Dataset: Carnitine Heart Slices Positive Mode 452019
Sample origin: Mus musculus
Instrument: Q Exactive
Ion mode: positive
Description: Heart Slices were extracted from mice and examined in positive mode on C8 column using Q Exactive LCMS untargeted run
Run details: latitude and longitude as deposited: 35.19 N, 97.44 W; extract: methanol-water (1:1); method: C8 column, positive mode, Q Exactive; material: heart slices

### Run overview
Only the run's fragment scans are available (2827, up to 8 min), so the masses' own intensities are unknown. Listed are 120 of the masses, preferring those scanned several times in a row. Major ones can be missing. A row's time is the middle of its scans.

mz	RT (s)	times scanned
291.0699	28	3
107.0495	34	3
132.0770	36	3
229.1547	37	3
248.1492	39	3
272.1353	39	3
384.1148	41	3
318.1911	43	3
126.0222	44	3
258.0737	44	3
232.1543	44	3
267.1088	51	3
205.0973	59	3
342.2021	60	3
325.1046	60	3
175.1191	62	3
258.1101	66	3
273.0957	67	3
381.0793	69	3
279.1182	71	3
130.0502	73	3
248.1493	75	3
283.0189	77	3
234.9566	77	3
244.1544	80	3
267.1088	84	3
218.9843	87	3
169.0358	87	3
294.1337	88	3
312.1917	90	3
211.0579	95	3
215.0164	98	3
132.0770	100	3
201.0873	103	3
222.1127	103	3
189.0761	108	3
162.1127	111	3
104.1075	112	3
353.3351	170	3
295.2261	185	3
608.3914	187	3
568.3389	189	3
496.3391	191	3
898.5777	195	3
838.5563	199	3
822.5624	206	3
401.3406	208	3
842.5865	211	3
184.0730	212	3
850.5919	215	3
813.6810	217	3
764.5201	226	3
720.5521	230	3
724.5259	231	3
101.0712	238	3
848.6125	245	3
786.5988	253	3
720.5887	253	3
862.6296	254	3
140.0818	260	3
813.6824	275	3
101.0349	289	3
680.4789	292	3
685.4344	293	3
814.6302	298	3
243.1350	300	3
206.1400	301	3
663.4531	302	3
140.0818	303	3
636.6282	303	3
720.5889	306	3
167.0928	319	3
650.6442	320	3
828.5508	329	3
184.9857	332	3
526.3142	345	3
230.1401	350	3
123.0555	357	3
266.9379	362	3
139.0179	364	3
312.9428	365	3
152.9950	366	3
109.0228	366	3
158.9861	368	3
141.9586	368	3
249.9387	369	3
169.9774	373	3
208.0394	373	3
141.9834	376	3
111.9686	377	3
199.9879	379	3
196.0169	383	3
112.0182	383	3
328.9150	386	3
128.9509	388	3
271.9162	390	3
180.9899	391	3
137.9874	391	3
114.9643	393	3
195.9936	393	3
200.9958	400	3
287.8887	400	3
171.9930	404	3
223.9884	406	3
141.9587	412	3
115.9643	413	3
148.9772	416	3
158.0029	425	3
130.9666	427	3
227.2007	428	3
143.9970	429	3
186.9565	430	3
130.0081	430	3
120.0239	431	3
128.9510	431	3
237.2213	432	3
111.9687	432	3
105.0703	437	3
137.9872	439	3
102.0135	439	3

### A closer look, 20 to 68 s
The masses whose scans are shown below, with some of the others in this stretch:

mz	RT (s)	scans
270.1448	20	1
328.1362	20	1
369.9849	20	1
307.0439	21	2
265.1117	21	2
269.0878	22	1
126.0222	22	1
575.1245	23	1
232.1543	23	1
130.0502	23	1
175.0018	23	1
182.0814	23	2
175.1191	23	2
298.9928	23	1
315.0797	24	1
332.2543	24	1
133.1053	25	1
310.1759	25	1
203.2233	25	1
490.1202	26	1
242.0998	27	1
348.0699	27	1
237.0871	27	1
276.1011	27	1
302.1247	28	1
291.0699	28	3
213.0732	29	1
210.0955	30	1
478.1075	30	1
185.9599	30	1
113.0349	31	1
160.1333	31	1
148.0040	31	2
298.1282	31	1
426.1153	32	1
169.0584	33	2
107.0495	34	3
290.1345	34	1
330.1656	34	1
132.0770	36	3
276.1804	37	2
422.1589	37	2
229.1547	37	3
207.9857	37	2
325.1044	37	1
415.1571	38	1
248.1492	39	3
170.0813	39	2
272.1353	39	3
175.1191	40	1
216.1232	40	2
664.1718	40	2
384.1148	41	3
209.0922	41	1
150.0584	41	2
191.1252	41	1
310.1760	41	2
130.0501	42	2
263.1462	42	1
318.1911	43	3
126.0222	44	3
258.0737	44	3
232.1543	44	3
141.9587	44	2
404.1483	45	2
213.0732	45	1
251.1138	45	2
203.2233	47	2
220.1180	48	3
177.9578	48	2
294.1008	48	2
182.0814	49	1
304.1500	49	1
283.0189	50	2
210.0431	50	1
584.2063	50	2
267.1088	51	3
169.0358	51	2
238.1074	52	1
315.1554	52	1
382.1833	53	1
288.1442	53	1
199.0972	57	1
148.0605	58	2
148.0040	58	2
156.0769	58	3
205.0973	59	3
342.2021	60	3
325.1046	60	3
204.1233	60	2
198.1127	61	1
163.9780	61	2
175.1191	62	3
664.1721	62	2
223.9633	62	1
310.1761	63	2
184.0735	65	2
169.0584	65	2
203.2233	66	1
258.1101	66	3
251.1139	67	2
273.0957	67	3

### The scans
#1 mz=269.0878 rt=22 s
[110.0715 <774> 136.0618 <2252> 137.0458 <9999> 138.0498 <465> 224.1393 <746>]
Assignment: [M+H]+ of C10H12N4O5, probably Inosine, O=c1nc[nH]c2c1ncn2C1OC(CO)C(O)C1O. (p = 0.89). Class: Purine nucleosides.
Peak assignments: m/z 110.0715 C5H8N3+ | m/z 136.0618 C4H10NO4+ | m/z 137.0458 C5H5N4O+
Chance of each structure for C10H12N4O5 [M+H]+: Inosine, O=c1nc[nH]c2c1ncn2C1OC(CO)C(O)C1O, p=89% | none of these, p=11%

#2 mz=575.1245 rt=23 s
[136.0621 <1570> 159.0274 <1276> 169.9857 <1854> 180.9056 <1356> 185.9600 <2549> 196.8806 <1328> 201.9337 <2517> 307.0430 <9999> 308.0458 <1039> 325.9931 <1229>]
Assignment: Comes out with scan 1, and the two masses fit one molecule, C10H12N4O5, as [M+H]+ there and [2M+K]+ here. Going by this scan only: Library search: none. Formula: undetermined.

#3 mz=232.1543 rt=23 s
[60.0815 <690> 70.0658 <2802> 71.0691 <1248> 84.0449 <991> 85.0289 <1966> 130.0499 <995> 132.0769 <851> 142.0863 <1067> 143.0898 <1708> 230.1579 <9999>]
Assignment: Composition C11H22NO4+; not identified further. This scan alone may not settle the call. Some main peaks are unassigned, so the spectrum may be mixed.

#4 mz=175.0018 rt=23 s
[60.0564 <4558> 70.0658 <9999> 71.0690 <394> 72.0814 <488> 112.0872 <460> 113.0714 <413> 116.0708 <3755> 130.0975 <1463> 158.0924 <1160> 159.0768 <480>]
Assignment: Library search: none. Formula: undetermined.

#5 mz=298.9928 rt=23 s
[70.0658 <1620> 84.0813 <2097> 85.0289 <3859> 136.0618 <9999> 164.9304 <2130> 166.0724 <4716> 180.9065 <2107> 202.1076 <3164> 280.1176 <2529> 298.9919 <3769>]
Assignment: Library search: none. Formula: undetermined. By mass alone: 85.0289 C4H5O2+, 84.0813 C5H10N+, 70.0658 C4H8N+. Possible markers: 84.0813 (lysine or pipecolate immonium), 70.0658 (proline immonium).

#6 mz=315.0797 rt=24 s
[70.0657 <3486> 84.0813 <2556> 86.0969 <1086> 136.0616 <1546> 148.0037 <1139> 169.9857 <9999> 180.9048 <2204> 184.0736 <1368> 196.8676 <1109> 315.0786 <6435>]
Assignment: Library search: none. Candidate ion formulas, none certain: C10H16N2NaO8+ 0.10. By mass alone: 86.0969 C5H12N+, 84.0813 C5H10N+, 70.0657 C4H8N+. Possible markers: 84.0813 (lysine or pipecolate immonium), 70.0657 (proline immonium).

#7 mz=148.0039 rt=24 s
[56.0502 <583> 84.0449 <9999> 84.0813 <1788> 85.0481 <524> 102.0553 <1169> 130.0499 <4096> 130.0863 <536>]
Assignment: Tentative composition C2H7NNaO3S+. The call may need more than this one scan. Some main peaks are unassigned, so the spectrum may be mixed.

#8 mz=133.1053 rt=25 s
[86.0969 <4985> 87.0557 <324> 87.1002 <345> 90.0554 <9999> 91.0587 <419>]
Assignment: C6H14NO2+; most likely C6H13NO2 as [M+H]+. No structure assigned. The selected precursor is its M+1 isotope peak. (p = 0.89)

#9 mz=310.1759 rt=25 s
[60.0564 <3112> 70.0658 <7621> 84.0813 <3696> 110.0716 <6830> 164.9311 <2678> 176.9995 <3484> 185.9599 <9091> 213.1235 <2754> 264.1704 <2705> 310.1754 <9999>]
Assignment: Tentative composition C15H24N3O4+. This scan alone may not settle the call. (p = 0.65).
Peak assignments: m/z 70.0658 C4H8N+ | m/z 84.0813 C5H10N+ | m/z 110.0716 C5H8N3+ | m/z 213.1235 C10H17N2O3+ | m/z 264.1704 C14H22N3O2+ | m/z 310.1754 C15H24N3O4+ precursor

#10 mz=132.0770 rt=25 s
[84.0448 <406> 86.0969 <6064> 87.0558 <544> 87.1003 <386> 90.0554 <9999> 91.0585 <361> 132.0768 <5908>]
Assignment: [M+H]+ of C4H9N3O2, probably Creatine, CN(CC(=O)O)C(=N)N. (p = 0.88). Class: Carboxylic acids and derivatives.
Peak assignments: m/z 87.0558 C3H7N2O+ | m/z 90.0554 C3H8NO2+ | m/z 132.0768 C4H10N3O2+ precursor
Chance of each structure for C4H9N3O2 [M+H]+: Creatine, CN(CC(=O)O)C(=N)N, p=88% | none of these, p=12%

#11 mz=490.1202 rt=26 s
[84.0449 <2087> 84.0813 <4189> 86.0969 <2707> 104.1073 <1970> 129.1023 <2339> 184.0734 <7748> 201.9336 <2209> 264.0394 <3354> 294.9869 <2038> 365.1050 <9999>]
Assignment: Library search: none. Formula: undetermined. By mass alone: 104.1073 C5H14NO+, 86.0969 C5H12N+, 84.0813 C5H10N+, 84.0449 C4H6NO+. Possible markers: 104.1073 (choline), 84.0813 (lysine or pipecolate immonium), 84.0449 (glutamate or glutamine fragment).

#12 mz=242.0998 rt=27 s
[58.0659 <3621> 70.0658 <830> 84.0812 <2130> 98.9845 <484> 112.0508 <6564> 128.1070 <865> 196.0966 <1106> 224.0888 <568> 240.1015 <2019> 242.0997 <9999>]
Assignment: [M+Na]+ of C9H17NO5; best candidate, uncertain: pantothenic acid, CC(C)(CO)C(O)C(=O)NCCC(=O)O. (p = 0.62).
Peak assignments: m/z 58.0659 C3H8N+ | m/z 70.0658 C4H8N+ | m/z 84.0812 C5H10N+ | m/z 128.1070 C7H14NO+ | m/z 224.0888 C9H15NNaO4+ | m/z 242.0997 C9H17NNaO5+ precursor
Chance of each structure for C9H17NO5 [M+Na]+: pantothenic acid, CC(C)(CO)C(O)C(=O)NCCC(=O)O, p=62% | none of these, p=38%

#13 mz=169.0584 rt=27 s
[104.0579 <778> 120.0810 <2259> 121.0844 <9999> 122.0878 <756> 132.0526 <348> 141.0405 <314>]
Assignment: Composition C5H10N2NaO3+; not identified further. Another ion of the same compound would help confirm this. Some main peaks are unassigned, so the spectrum may be mixed.

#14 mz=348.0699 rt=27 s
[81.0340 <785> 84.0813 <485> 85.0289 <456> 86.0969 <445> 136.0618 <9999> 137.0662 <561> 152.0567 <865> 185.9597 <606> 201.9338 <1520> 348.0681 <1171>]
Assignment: Likely 3'-AMP, Nc1ncnc2c1ncn2C1OC(CO)C(OP(=O)(O)O)C1O or a close isomer (C10H14N5O7P, [M+H]+). (p = 0.86). Class: Purine nucleotides.
Peak assignments: m/z 81.0340 C5H5O+ | m/z 84.0813 C5H10N+ | m/z 85.0289 C4H5O2+ | m/z 86.0969 C5H12N+ | m/z 348.0681 C10H15N5O7P+ precursor

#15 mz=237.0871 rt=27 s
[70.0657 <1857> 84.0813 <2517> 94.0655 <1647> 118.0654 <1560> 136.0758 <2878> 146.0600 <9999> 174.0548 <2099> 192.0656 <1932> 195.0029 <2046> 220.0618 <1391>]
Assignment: [M+H]+ of C11H12N2O4, probably Formylkynurenine, NC(CC(=O)c1ccccc1NC=O)C(=O)O. (p = 0.83).
Peak assignments: m/z 70.0657 C4H8N+ | m/z 84.0813 C5H10N+ | m/z 94.0655 C6H8N+ | m/z 118.0654 C8H8N+ | m/z 136.0758 C8H10NO+ | m/z 146.0600 C9H8NO+ | m/z 174.0548 C10H8NO2+ | m/z 192.0656 C10H10NO3+ | m/z 220.0618 C11H10NO4+
Chance of each structure for C11H12N2O4 [M+H]+: Formylkynurenine, NC(CC(=O)c1ccccc1NC=O)C(=O)O, p=83% | 4-(2-aminophenyl)-2-formamido-4-oxobutanoic acid, Nc1ccccc1C(=O)CC(NC=O)C(=O)O, p=12% | none of these, p=5%

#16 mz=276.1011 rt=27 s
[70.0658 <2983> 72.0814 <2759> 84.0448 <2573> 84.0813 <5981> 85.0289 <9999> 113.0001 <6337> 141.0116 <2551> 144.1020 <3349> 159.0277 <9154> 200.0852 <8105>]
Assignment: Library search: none. Candidate ion formulas, none certain: C10H18N3O4S+ 0.39. By mass alone: 85.0289 C4H5O2+, 84.0813 C5H10N+, 84.0448 C4H6NO+, 72.0814 C4H10N+, 70.0658 C4H8N+. Possible markers: 84.0813 (lysine or pipecolate immonium), 84.0448 (glutamate or glutamine fragment), 70.0658 (proline immonium).

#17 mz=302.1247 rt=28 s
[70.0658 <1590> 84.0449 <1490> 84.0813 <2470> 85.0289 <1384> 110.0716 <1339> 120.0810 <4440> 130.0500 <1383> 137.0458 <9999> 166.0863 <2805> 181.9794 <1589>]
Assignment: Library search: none. Candidate ion formulas, none certain: C13H20NO7+ 0.09. By mass alone: 130.0500 C5H8NO3+, 120.0810 C8H10N+, 85.0289 C4H5O2+, 84.0813 C5H10N+, 84.0449 C4H6NO+, 70.0658 C4H8N+. Possible markers: 120.0810 (phenylalanine immonium), 84.0813 (lysine or pipecolate immonium), 70.0658 (proline immonium).

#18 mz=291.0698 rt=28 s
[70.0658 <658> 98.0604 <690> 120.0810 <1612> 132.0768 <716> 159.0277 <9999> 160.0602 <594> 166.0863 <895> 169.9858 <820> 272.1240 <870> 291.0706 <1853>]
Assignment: [M+Na]+ of C10H12N4O5, probably Inosine, O=c1nc[nH]c2c1ncn2C1OC(CO)C(O)C1O. (p = 0.76).
Peak assignments: m/z 70.0658 C4H8N+ | m/z 98.0604 C5H8NO+ | m/z 120.0810 C8H10N+ | m/z 132.0768 C4H10N3O2+ | m/z 159.0277 C5H4N4NaO+ | m/z 160.0602 C6H10NO4+ | m/z 166.0863 C9H12NO2+ | m/z 291.0706 C10H12N4NaO5+ precursor
Chance of each structure for C10H12N4O5 [M+Na]+: Inosine, O=c1nc[nH]c2c1ncn2C1OC(CO)C(O)C1O, p=76% | none of these, p=24%

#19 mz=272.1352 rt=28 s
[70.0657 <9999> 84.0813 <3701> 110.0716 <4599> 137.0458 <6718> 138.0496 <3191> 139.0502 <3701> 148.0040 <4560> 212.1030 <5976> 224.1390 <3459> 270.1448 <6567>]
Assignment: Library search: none. Formula: undetermined. By mass alone: 139.0502 C6H7N2O2+, 70.0657 C4H8N+. Possible markers: 70.0657 (proline immonium).

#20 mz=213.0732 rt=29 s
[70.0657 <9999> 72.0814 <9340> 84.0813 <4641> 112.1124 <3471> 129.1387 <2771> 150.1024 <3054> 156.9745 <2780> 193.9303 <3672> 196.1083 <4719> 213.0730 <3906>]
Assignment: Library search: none. Formula: undetermined.

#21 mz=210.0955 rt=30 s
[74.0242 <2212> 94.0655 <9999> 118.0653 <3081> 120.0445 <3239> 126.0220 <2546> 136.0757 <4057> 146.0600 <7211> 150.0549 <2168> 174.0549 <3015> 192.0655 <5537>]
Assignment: [M+H]+ of C10H12N2O3, probably Kynurenine, Nc1ccccc1C(=O)CC(N)C(=O)O. The selected precursor is its M+1 isotope peak. (p = 0.86)

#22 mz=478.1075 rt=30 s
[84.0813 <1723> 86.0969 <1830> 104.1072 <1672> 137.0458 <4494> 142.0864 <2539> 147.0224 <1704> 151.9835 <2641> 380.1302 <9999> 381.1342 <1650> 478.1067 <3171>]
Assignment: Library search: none. Formula: undetermined. By mass alone: 104.1072 C5H14NO+, 86.0969 C5H12N+, 84.0813 C5H10N+. Possible markers: 104.1072 (choline), 84.0813 (lysine or pipecolate immonium).

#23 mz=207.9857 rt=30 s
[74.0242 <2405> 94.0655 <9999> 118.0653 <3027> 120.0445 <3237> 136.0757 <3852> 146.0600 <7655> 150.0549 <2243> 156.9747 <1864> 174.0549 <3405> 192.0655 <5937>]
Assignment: Likely inorganic or metal-containing ion. This scan alone may not settle the call. (p = 0.75)

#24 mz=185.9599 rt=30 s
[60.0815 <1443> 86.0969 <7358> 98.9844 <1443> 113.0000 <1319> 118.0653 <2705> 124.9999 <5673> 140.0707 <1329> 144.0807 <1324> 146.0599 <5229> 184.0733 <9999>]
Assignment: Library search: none. Formula: undetermined.

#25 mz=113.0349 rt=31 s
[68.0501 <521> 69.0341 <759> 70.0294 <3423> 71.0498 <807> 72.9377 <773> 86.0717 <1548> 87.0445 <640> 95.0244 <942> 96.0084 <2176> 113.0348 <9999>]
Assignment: [M+H]+ of C4H4N2O2, probably Uracil, O=c1cc[nH]c(=O)[nH]1. (p = 0.78).
Peak assignments: m/z 70.0294 C3H4NO+ | m/z 95.0244 C4H3N2O+ | m/z 96.0084 C4H2NO2+ | m/z 113.0348 C4H5N2O2+ precursor
Chance of each structure for C4H4N2O2 [M+H]+: Uracil, O=c1cc[nH]c(=O)[nH]1, p=78% | none of these, p=22%

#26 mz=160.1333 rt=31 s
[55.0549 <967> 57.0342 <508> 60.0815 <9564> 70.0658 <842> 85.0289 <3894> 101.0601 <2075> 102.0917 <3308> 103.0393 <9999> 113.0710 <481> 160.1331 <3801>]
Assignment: Composition C8H18NO2+; not identified further. (p = 1.00). Class: Organonitrogen compounds.
Peak assignments: m/z 55.0549 C4H7+ | m/z 57.0342 C3H5O+ | m/z 60.0815 C3H10N+ | m/z 70.0658 C4H8N+ | m/z 85.0289 C4H5O2+ | m/z 101.0601 C5H9O2+ | m/z 102.0917 C5H12NO+ | m/z 160.1331 C8H18NO2+ precursor

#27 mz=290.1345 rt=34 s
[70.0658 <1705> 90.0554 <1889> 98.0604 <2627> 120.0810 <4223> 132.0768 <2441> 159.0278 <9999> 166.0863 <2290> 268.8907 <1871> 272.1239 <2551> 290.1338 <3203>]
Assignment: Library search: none. Formula: undetermined. By mass alone: 120.0810 C8H10N+, 98.0604 C5H8NO+, 90.0554 C3H8NO2+, 70.0658 C4H8N+. Possible markers: 120.0810 (phenylalanine immonium), 70.0658 (proline immonium).

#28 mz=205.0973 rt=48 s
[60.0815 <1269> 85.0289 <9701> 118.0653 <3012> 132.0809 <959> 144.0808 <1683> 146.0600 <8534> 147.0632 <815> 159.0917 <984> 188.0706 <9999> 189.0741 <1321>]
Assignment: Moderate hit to Tryptophan, NC(Cc1c[nH]c2ccccc12)C(=O)O; C11H12N2O2 as [M+H]+. The formula is firmer than the structure. The spectrum does not separate it from O=C(O)CNCc1c[nH]c2ccccc12.
Peak assignments: m/z 118.0653 C8H8N+ | m/z 132.0809 C9H10N+ | m/z 144.0808 C10H10N+ | m/z 146.0600 C9H8NO+ | m/z 159.0917 C10H11N2+ | m/z 188.0706 C11H10NO2+

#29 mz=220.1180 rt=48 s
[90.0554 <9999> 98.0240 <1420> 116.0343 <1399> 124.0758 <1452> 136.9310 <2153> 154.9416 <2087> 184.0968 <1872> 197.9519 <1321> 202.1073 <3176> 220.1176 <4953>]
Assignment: Formula C9H17NO5, ion [M+H]+. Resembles pantothenic acid (N(CCC(=O)O)C(=O)C(O)C(C)(C)CO) but not peak for peak; possibly an isomer.
Peak assignments: m/z 90.0554 C3H8NO2+ | m/z 98.0240 C4H4NO2+ | m/z 116.0343 C4H6NO3+ | m/z 124.0758 C7H10NO+ | m/z 184.0968 C9H14NO3+ | m/z 202.1073 C9H16NO4+ | m/z 220.1176 C9H18NO5+ precursor

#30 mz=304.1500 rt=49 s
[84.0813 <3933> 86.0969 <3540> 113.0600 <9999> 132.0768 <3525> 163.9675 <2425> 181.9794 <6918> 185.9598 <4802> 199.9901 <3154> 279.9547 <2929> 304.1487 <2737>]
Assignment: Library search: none. Formula: undetermined. By mass alone: 86.0969 C5H12N+, 84.0813 C5H10N+. Possible markers: 86.0969 (leucine or isoleucine immonium), 84.0813 (lysine or pipecolate immonium).

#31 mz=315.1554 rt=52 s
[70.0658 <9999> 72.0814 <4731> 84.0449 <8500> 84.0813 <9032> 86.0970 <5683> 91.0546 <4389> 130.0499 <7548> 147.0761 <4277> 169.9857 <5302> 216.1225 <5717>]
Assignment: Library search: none. Candidate ion formulas, none certain: C14H23N2O6+ 0.11. By mass alone: 147.0761 C5H11N2O3+, 130.0499 C5H8NO3+, 91.0546 C7H7+, 86.0970 C5H12N+, 84.0813 C5H10N+, 84.0449 C4H6NO+, 72.0814 C4H10N+, 70.0658 C4H8N+. Possible markers: 91.0546 (benzyl or tropylium), 84.0813 (lysine or pipecolate immonium), 84.0449 (glutamate or glutamine fragment).

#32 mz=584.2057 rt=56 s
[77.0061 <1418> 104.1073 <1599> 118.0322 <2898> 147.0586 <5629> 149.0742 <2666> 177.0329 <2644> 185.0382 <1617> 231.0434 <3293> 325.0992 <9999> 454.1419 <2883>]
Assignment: C21H38N5O10S2+; most likely C21H37N5O10S2 as [M+H]+. No structure assigned. (p = 0.93).
Peak assignments: m/z 77.0061 C2H5OS+ | m/z 104.1073 C5H14NO+ | m/z 118.0322 C4H8NOS+ | m/z 147.0586 C5H11N2OS+ | m/z 149.0742 C5H13N2OS+ | m/z 177.0329 C5H9N2O3S+
Chance of each structure for C21H37N5O10S2 [M+H]+: CC(C)(CO)C(O)C(=O)NCCC(=O)NCCSSCC(NC(=O)CCC(N)C(=O)O)C(=O)NCC(=O)O (in silico), p=23% | none of these, p=77%

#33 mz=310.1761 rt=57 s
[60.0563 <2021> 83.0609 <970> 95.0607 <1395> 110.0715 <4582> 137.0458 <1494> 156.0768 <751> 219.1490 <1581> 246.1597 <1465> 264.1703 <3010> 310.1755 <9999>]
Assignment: Tentative composition C15H24N3O4+. (p = 0.72).
Peak assignments: m/z 83.0609 C4H7N2+ | m/z 95.0607 C5H7N2+ | m/z 110.0715 C5H8N3+ | m/z 156.0768 C6H10N3O2+ | m/z 219.1490 C13H19N2O+ | m/z 246.1597 C14H20N3O+ | m/z 264.1703 C14H22N3O2+ | m/z 310.1755 C15H24N3O4+ precursor

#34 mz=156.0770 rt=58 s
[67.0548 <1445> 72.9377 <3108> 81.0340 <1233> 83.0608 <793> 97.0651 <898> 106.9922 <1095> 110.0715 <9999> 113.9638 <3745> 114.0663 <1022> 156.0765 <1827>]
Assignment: C6H9N3O2, seen as [M+H]+; assigned to histidine, NC(Cc1c[nH]cn1)C(=O)O. (p = 0.91).
Peak assignments: m/z 67.0548 C5H7+ | m/z 81.0340 C5H5O+ | m/z 83.0608 C4H7N2+ | m/z 110.0715 C5H8N3+ histidine immonium | m/z 114.0663 C4H8N3O+ | m/z 156.0765 C6H10N3O2+ precursor
Chance of each structure for C6H9N3O2 [M+H]+: histidine, NC(Cc1c[nH]cn1)C(=O)O, p=91% | none of these, p=9%

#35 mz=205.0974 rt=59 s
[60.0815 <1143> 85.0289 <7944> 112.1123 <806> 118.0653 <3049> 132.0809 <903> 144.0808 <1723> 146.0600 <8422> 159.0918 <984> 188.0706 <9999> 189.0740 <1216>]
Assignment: Tentative: Tryptophan (C11H12N2O2, [M+H]+), c1ccc2c(CC(N)C(=O)O)c[nH]c2c1, or a close isomer. The spectrum does not separate it from O=C(O)CNCc1c[nH]c2ccccc12.
Peak assignments: m/z 118.0653 C8H8N+ | m/z 132.0809 C9H10N+ | m/z 144.0808 C10H10N+ | m/z 146.0600 C9H8NO+ | m/z 159.0918 C10H11N2+ | m/z 188.0706 C11H10NO2+

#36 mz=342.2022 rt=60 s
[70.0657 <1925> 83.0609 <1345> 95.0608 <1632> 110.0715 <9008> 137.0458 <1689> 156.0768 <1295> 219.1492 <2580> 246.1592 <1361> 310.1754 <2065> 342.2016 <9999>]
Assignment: Formula only (level 4): C16H27N3O5, [M+H]+.
Peak assignments: m/z 70.0657 C4H8N+ | m/z 83.0609 C4H7N2+ | m/z 95.0608 C5H7N2+ | m/z 110.0715 C5H8N3+ | m/z 137.0458 C4H9O5+ | m/z 156.0768 C6H10N3O2+ | m/z 219.1492 C13H19N2O+ | m/z 310.1754 C15H24N3O4+ | m/z 342.2016 C16H28N3O5+ precursor

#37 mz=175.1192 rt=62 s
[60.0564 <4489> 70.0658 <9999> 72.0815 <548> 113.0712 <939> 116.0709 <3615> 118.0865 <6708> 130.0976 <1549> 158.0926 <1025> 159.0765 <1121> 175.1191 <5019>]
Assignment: Formula C6H14N4O2, ion [M+H]+. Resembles Arginine (C(=N)(N)NCCCC(N)C(=O)O) but not peak for peak; possibly an isomer.
Peak assignments: m/z 70.0658 C4H8N+ | m/z 72.0815 C4H10N+ | m/z 116.0709 C5H10NO2+ | m/z 130.0976 C5H12N3O+ | m/z 158.0926 C6H12N3O2+ | m/z 175.1191 C6H15N4O2+ precursor

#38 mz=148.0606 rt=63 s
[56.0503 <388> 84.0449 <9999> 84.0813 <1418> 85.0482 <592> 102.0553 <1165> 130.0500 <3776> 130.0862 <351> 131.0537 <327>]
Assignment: [M+H]+, C5H9NO4, NC(CCC(=O)O)C(=O)O, glutamic acid [level 2] No standard was run, so an isomer is possible.
Peak assignments: m/z 56.0503 C3H6N+ | m/z 84.0449 C4H6NO+ | m/z 102.0553 C4H8NO2+ | m/z 130.0500 C5H8NO3+

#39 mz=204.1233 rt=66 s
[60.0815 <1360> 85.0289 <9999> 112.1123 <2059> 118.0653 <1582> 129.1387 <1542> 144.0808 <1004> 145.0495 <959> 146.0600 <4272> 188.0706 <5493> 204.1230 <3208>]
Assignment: Composition C9H18NO4+; not identified further. (p = 0.99).
Peak assignments: m/z 60.0815 C3H10N+ | m/z 85.0289 C4H5O2+ | m/z 112.1123 C7H14N+ | m/z 118.0653 C8H8N+ | m/z 145.0495 C6H9O4+ | m/z 204.1230 C9H18NO4+ precursor

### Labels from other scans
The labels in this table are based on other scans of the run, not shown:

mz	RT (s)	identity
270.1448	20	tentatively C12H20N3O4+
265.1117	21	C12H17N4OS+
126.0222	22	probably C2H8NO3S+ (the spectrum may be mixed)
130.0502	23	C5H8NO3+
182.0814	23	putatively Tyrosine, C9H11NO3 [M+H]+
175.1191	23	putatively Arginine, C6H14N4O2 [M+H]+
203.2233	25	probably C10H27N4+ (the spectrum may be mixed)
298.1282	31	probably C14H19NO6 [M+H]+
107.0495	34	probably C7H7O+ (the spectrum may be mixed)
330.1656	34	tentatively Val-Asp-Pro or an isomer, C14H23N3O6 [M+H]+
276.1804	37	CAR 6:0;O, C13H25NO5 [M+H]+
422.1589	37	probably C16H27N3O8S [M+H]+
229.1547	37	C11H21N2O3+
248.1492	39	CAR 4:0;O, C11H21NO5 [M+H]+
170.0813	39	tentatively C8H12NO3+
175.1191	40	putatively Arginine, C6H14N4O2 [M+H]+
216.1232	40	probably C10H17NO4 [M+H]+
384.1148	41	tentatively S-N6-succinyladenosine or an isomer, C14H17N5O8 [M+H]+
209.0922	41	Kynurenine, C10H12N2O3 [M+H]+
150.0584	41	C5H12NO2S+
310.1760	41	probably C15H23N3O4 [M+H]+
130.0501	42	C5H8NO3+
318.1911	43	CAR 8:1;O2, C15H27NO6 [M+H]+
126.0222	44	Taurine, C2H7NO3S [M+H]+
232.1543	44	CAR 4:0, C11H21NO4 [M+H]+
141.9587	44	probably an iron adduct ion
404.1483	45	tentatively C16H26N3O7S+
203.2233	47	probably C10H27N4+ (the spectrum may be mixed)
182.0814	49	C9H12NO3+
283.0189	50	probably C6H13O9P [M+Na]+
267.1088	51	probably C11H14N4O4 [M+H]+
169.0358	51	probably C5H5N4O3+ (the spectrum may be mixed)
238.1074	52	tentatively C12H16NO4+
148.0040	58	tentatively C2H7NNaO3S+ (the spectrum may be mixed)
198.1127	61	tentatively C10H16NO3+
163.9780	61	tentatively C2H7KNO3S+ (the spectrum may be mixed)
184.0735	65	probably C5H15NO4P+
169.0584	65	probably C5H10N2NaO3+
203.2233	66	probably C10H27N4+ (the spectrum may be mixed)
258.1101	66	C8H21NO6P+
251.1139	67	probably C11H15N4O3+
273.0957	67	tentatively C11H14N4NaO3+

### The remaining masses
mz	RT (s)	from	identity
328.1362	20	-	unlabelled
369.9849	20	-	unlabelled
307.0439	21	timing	probably [M+K]+ of the molecule that gives 269.0878 (likely Inosine)
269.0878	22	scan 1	likely Inosine, C10H12N4O5 [M+H]+
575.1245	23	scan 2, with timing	probably [2M+K]+ of the molecule that gives 269.0878 (likely Inosine)
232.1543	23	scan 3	probably C11H22NO4+ (the spectrum may be mixed)
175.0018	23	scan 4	unlabelled
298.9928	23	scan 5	unlabelled
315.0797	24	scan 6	unlabelled
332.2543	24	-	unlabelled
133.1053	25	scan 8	perhaps an isotope peak of C6H14NO2+
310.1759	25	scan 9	tentatively C15H24N3O4+
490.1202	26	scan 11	unlabelled
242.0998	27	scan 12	tentatively pantothenic acid, C9H17NO5 [M+Na]+
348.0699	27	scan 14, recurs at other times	likely 3'-AMP or an isomer, C10H14N5O7P [M+H]+ (perhaps background, or a peak's tail)
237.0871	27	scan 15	likely Formylkynurenine, C11H12N2O4 [M+H]+
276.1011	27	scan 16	unlabelled
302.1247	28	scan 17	unlabelled
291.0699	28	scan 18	likely Inosine, C10H12N4O5 [M+Na]+
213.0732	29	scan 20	unlabelled
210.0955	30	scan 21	perhaps an isotope peak of C10H13N2O3+
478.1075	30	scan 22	unlabelled
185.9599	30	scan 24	unlabelled
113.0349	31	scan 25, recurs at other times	likely Uracil, C4H4N2O2 [M+H]+ (perhaps background, or a peak's tail)
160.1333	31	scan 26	C8H18NO2+
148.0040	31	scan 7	tentatively C2H7NNaO3S+ (the spectrum may be mixed)
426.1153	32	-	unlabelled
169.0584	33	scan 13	probably C5H10N2NaO3+ (the spectrum may be mixed)
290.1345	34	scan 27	unlabelled
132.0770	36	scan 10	likely Creatine, C4H9N3O2 [M+H]+
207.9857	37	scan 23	probably an inorganic or metal-containing ion
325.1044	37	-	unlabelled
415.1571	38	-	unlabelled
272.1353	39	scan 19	unlabelled
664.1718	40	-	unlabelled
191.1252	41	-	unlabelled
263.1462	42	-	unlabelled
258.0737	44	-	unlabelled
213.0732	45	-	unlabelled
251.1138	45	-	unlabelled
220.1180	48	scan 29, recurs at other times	tentatively pantothenic acid or an isomer, C9H17NO5 [M+H]+ (perhaps background, or a peak's tail)
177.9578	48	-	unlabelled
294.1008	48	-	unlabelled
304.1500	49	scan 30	unlabelled
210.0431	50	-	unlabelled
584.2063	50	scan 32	probably C21H37N5O10S2 [M+H]+
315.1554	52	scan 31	unlabelled
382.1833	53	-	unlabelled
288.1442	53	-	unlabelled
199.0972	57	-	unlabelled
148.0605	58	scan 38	putatively glutamic acid, C5H9NO4 [M+H]+
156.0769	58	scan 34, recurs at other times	histidine, C6H9N3O2 [M+H]+ (perhaps background, or a peak's tail)
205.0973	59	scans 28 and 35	tentatively Tryptophan or an isomer, C11H12N2O2 [M+H]+
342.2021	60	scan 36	probably C16H27N3O5 [M+H]+
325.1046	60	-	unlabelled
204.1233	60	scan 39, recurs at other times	C9H18NO4+ (perhaps background, or a peak's tail)
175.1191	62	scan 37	tentatively Arginine or an isomer, C6H14N4O2 [M+H]+
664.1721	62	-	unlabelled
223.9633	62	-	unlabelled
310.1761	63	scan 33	tentatively C15H24N3O4+

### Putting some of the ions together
- At 22 s, 3 masses probably come from one molecule, likely Inosine (C10H12N4O5): 269.0878 [M+H]+, 307.0439 [M+K]+ and 575.1245 [2M+K]+.